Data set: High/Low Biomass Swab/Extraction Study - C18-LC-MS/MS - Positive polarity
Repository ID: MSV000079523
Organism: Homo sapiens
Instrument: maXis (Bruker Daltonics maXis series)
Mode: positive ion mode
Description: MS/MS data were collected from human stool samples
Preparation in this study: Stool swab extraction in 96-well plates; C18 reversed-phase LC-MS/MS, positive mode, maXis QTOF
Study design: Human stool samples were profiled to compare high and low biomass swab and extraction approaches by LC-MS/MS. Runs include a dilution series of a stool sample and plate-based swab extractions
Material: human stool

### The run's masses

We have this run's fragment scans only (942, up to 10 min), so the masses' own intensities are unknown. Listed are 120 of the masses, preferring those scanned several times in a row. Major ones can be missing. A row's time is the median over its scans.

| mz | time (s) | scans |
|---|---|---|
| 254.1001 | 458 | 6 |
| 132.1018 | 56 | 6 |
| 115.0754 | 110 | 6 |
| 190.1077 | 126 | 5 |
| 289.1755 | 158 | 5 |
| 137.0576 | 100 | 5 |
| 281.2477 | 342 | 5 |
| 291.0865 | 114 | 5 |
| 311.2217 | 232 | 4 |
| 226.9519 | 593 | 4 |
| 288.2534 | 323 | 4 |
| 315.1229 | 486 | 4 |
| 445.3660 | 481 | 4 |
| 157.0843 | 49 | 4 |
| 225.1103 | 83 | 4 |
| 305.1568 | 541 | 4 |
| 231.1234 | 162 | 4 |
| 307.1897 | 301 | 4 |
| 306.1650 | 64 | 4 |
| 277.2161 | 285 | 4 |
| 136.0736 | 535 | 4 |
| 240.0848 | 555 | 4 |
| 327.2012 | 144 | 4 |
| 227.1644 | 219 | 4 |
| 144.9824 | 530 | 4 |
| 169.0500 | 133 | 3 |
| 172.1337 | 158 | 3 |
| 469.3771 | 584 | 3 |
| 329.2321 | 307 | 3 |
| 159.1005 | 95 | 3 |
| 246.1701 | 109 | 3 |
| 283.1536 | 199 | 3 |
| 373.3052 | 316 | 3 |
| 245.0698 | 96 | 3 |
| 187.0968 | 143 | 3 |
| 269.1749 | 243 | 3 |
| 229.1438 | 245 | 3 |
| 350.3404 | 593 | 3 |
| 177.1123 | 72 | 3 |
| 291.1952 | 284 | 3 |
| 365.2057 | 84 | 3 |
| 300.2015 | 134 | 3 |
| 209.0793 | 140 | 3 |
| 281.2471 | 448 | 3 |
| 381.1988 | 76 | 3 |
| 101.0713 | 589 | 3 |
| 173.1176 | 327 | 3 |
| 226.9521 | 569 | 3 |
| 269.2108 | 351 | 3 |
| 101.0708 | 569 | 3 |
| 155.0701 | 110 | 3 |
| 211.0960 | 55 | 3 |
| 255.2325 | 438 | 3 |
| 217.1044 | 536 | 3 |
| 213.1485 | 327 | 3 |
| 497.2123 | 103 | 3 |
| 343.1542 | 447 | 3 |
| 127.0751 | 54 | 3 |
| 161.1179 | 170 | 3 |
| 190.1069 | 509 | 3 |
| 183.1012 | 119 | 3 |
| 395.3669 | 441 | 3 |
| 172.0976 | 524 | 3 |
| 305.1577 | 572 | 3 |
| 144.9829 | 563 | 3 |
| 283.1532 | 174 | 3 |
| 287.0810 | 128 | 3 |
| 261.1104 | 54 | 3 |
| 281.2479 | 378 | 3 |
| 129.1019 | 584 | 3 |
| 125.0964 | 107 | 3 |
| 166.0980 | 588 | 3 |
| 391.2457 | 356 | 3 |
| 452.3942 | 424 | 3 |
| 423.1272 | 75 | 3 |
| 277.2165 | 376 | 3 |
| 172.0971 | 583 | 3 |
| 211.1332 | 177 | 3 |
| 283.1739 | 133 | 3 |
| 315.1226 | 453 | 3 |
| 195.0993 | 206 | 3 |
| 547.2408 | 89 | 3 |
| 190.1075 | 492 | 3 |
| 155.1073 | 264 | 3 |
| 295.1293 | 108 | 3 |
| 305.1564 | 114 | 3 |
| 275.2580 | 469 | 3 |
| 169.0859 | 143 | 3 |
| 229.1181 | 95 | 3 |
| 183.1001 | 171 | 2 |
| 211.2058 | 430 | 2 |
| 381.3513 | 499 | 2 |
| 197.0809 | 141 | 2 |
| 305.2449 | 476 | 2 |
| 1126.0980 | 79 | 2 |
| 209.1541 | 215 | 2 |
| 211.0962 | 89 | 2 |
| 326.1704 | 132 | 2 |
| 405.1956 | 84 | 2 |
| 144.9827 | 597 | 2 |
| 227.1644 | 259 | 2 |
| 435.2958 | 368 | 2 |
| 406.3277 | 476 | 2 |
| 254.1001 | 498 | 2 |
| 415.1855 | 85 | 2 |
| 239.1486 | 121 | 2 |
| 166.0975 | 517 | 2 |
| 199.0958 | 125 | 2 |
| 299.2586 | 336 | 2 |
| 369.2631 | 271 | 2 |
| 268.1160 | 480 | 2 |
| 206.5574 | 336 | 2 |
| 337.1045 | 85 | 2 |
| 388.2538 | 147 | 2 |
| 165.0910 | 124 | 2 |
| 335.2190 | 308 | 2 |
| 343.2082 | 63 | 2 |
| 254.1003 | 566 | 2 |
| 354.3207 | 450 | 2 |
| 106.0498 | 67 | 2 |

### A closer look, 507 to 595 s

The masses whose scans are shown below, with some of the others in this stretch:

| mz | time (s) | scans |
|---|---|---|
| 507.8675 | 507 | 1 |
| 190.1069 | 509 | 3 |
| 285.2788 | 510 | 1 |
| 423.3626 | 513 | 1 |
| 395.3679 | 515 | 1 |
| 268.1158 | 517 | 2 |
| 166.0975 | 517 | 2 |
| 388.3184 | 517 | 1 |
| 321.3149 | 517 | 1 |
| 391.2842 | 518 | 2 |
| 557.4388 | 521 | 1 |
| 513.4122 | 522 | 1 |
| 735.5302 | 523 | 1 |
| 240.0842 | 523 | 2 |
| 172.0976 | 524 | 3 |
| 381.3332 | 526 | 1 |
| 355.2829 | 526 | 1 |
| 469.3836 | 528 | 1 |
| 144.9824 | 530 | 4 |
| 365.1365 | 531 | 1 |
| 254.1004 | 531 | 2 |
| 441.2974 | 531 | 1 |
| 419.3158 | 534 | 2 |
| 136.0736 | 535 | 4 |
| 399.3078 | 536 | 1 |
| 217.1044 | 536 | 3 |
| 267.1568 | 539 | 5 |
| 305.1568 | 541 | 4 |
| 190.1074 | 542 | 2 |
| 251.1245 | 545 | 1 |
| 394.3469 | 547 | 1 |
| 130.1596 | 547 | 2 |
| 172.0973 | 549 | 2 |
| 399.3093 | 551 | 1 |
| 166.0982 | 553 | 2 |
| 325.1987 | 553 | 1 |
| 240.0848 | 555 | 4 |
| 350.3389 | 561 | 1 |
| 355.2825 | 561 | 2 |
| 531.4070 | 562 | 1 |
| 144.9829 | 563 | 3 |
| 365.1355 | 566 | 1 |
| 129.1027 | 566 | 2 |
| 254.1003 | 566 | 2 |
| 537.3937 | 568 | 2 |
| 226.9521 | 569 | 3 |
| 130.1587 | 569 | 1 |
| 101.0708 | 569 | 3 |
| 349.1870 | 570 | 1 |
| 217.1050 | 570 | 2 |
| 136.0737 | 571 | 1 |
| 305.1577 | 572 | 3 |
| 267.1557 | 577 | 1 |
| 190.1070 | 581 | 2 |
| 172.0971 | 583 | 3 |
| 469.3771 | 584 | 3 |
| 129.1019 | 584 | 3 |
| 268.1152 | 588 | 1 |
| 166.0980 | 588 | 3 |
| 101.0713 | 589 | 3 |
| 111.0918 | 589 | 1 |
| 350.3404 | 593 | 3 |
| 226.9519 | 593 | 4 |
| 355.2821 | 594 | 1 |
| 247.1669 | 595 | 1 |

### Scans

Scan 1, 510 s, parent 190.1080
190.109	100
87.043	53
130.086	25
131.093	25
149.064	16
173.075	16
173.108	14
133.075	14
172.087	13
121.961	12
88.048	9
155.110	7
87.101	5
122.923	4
Tentative composition C8H16NO4+. Confidence 0.69.
Peaks: 87.043 C4H7O2+ | 130.086 C6H12NO2+ | 190.109 precursor

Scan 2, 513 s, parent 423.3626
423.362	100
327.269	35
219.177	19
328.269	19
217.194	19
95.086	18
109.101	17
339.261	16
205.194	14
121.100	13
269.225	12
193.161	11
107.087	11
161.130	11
Composition C30H47O+; not identified further. Confidence 0.97.
Peaks: 95.086 C7H11+ | 107.087 C8H11+ | 109.101 C8H13+ | 121.100 C9H13+ | 193.161 C13H21O+ | 205.194 C15H25+ | 217.194 C16H25+ | 269.225 C20H29+ | 327.269 C23H35O+ | 423.362 precursor

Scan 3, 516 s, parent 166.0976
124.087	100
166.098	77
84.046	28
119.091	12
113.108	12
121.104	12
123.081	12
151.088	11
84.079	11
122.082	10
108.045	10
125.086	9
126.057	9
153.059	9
Likely formula C8H11N3O ([M+H]+, ion C8H12N3O+). This scan alone may not settle the call. Confidence 0.83.
Peaks: 84.046 C4H6NO+ | 108.045 C6H6NO+ | 124.087 C6H10N3+ | 166.098 precursor
Ranked candidates for C8H11N3O [M+H]+: N-(2,5-dimethylpyrimidin-4-yl)acetamide, CC(=O)Nc1nc(C)ncc1C (in silico) (6%) | N-(2,6-dimethylpyrimidin-4-yl)acetamide, CC(=O)Nc1cc(C)nc(C)n1 (in silico) (5%) | N-(4,6-dimethylpyrimidin-2-yl)acetamide, CC(=O)Nc1nc(C)cc(C)n1 (5%) | not listed (84%)

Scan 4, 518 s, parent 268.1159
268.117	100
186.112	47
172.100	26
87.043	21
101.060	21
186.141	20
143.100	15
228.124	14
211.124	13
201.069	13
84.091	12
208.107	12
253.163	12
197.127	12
Unassigned.

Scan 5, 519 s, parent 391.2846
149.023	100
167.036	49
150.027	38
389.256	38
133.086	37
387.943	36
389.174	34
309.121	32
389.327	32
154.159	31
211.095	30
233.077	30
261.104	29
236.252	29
Tentative composition C24H39O4+. Much of the strong signal is not assigned to this ion.

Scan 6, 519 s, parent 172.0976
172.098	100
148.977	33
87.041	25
Tentative composition C8H14NO3+. This scan alone may not settle the call.

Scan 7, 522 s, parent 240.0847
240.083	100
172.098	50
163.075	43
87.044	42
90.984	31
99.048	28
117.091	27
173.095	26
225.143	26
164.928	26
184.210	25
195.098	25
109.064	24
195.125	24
Low-mass fragments fit 87.044 C4H7O2+.

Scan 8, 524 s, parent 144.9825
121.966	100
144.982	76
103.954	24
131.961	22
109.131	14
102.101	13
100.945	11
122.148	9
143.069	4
Probably not a sample metabolite as such: iron adduct ion, FeC3H7NO2+. Confidence 0.95.

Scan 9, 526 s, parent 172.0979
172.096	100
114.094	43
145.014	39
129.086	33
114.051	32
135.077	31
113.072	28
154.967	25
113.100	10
Tentative composition C8H14NO3+. This scan alone may not settle the call. Much of the strong signal is not assigned to this ion.

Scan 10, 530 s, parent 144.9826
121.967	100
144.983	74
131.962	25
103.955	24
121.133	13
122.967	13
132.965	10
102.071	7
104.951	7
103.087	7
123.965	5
Likely inorganic or metal-containing ion. Confidence 0.80.

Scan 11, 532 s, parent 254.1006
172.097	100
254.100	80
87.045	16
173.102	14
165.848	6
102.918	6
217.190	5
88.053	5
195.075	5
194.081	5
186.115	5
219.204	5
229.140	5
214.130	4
Tentative composition C10H17NNaO5+. This ion alone may not settle the call. Confidence 0.68.
Peaks: 87.045 C4H7O2+ | 172.097 C8H14NO3+ | 254.100 precursor

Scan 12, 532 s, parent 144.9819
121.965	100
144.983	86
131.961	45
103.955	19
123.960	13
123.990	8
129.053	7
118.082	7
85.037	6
Likely inorganic or metal-containing ion. Confidence 0.80.

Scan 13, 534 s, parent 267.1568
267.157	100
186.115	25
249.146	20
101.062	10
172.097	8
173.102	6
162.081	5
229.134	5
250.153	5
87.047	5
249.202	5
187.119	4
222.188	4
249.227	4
Mass differences fit H2O to 249.146. Low-mass fragments fit 173.102 C6H13N4O2+.

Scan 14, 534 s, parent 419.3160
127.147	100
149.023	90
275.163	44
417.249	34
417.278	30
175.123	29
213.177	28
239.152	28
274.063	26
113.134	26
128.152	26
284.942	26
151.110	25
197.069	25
Tentative composition C26H43O4+. Much of the strong signal is not assigned to this ion.

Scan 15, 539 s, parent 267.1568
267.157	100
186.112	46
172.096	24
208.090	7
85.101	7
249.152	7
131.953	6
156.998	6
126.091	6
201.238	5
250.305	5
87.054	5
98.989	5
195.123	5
Low-mass fragments fit 87.054 C3H7N2O+, 85.101 C6H13+.

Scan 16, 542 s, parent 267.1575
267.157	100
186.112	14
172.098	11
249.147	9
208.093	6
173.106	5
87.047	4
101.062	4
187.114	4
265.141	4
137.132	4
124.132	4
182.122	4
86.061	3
Tentative composition C15H23O4+. This spectrum alone may not be enough to confirm it.

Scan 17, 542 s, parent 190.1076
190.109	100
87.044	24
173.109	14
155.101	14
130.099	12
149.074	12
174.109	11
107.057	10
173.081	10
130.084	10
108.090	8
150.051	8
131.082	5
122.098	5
Tentative composition C8H16NO4+.

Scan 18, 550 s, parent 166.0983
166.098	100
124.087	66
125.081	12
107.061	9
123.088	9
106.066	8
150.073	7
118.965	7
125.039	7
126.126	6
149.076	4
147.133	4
Likely formula C8H11N3O ([M+H]+, ion C8H12N3O+). This scan alone may not settle the call. Confidence 0.74.
Peaks: 106.066 C7H8N+ | 107.061 C6H7N2+ | 124.087 C6H10N3+ | 166.098 precursor

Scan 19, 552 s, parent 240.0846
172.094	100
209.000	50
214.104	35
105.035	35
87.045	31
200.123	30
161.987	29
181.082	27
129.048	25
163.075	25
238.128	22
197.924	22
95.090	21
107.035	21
Low-mass fragments fit 87.045 C4H7O2+.

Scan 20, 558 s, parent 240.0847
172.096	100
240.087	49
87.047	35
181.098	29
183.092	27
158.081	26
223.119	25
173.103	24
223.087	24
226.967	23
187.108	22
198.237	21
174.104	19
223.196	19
Tentative composition C9H15NNaO5+. This ion alone may not settle the call.

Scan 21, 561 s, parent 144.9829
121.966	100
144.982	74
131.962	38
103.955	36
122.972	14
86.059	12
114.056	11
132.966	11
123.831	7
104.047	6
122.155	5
Likely inorganic or metal-containing ion. Confidence 0.80.

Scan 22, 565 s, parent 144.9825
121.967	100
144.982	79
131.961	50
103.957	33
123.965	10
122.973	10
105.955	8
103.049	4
Likely inorganic or metal-containing ion. Confidence 0.80.

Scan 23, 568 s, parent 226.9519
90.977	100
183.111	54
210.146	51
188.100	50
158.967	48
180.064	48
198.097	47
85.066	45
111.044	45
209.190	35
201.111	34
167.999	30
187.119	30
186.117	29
Likely salt cluster ion. This scan alone may not settle the call. Confidence 0.78.

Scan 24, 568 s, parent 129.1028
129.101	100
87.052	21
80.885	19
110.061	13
Likely formula C6H12N2O ([M+H]+, ion C6H13N2O+).

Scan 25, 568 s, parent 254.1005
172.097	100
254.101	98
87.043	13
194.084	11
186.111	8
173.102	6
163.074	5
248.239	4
[M+Na]+ of C10H17NO5; best candidate, uncertain: 2-[acetyl(2-acetyloxyethyl)amino]ethyl acetate, CC(=O)OCCN(CCOC(C)=O)C(C)=O. Confidence 0.61.
Peaks: 87.043 C4H7O2+ | 172.097 C8H14NO3+ | 254.101 precursor
Ranked candidates for C10H17NO5 [M+Na]+: 2-[acetyl(2-acetyloxyethyl)amino]ethyl acetate, CC(=O)OCCN(CCOC(C)=O)C(C)=O (61%) | not listed (39%)

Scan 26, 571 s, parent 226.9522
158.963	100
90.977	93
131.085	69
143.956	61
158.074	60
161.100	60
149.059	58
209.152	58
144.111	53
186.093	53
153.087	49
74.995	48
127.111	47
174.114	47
Likely salt cluster ion. This scan alone may not settle the call. Confidence 0.75.

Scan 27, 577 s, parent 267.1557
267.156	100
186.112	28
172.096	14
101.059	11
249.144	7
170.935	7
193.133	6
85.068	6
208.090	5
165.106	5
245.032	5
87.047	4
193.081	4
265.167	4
Mass differences fit H2O to 249.144. Formula candidates: C10H23N2O6+, score 0.14.

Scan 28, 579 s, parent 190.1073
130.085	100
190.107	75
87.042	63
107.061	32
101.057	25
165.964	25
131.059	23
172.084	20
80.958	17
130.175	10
Tentative composition C8H16NO4+.

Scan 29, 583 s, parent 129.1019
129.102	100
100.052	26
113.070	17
Tentative composition C6H13N2O+. This scan alone may not settle the call.

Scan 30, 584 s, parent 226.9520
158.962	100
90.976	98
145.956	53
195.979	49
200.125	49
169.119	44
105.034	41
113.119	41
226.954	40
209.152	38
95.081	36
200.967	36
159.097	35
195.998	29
Likely salt cluster ion. This scan alone may not settle the call. Confidence 0.95.

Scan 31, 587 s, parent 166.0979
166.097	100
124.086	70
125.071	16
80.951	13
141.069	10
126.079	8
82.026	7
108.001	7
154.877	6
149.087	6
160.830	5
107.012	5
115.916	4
Tentative composition C8H12N3O+. This scan alone may not settle the call. Confidence 0.71.
Peaks: 124.086 C6H10N3+ | 125.071 C6H9N2O+ | 166.097 precursor

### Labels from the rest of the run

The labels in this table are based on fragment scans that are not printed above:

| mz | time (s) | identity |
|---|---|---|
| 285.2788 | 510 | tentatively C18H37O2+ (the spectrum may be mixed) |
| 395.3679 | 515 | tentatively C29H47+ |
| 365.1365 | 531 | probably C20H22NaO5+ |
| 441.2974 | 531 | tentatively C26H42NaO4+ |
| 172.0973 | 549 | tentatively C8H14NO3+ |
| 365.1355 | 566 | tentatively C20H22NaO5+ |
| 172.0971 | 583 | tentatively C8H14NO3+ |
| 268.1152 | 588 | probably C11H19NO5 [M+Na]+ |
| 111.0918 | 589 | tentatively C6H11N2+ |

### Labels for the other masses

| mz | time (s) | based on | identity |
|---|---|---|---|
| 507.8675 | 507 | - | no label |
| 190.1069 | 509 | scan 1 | tentatively C8H16NO4+ |
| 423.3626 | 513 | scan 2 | C30H47O+ |
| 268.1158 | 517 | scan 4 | no label |
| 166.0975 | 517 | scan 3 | probably C8H11N3O [M+H]+ |
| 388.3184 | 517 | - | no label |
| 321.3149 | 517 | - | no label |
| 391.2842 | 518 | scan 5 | tentatively C24H39O4+ (the spectrum may be mixed) |
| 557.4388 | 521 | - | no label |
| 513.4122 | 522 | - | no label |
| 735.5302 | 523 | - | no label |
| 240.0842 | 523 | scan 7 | no label |
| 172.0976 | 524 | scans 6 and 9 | tentatively C8H14NO3+ |
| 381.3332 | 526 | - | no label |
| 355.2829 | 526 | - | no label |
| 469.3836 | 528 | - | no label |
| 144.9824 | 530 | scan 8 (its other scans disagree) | probably an iron adduct ion |
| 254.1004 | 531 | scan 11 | tentatively C10H17NNaO5+ |
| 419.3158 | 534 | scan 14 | tentatively C26H43O4+ (the spectrum may be mixed) |
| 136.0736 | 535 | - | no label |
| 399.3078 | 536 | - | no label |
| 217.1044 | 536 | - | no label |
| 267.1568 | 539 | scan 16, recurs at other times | tentatively C15H23O4+ (perhaps background, or a peak's tail) |
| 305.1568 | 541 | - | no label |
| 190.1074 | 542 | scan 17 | tentatively C8H16NO4+ |
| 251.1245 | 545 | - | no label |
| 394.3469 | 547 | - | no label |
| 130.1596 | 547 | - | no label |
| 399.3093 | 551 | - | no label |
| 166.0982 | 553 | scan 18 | probably C8H11N3O [M+H]+ |
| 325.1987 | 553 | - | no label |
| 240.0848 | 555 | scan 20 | tentatively C9H15NNaO5+ |
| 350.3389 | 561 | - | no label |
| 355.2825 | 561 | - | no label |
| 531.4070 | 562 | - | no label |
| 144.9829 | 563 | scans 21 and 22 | probably an inorganic or metal-containing ion |
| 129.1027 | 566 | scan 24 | probably C6H12N2O [M+H]+ |
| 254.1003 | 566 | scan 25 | tentatively 2-[acetyl(2-acetyloxyethyl)amino]ethyl acetate, C10H17NO5 [M+Na]+, usually a lab contaminant |
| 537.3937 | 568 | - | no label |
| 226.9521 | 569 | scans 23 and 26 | probably a salt cluster ion |
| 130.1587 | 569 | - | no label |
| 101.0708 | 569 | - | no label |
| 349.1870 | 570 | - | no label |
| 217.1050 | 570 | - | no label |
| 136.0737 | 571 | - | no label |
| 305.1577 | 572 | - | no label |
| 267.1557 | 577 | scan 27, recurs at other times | no label (perhaps background, or a peak's tail) |
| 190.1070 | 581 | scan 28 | tentatively C8H16NO4+ |
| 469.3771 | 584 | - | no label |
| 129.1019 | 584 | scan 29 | tentatively C6H13N2O+ |
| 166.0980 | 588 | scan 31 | tentatively C8H12N3O+ |
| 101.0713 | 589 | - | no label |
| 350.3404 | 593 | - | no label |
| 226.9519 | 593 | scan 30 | probably a salt cluster ion |
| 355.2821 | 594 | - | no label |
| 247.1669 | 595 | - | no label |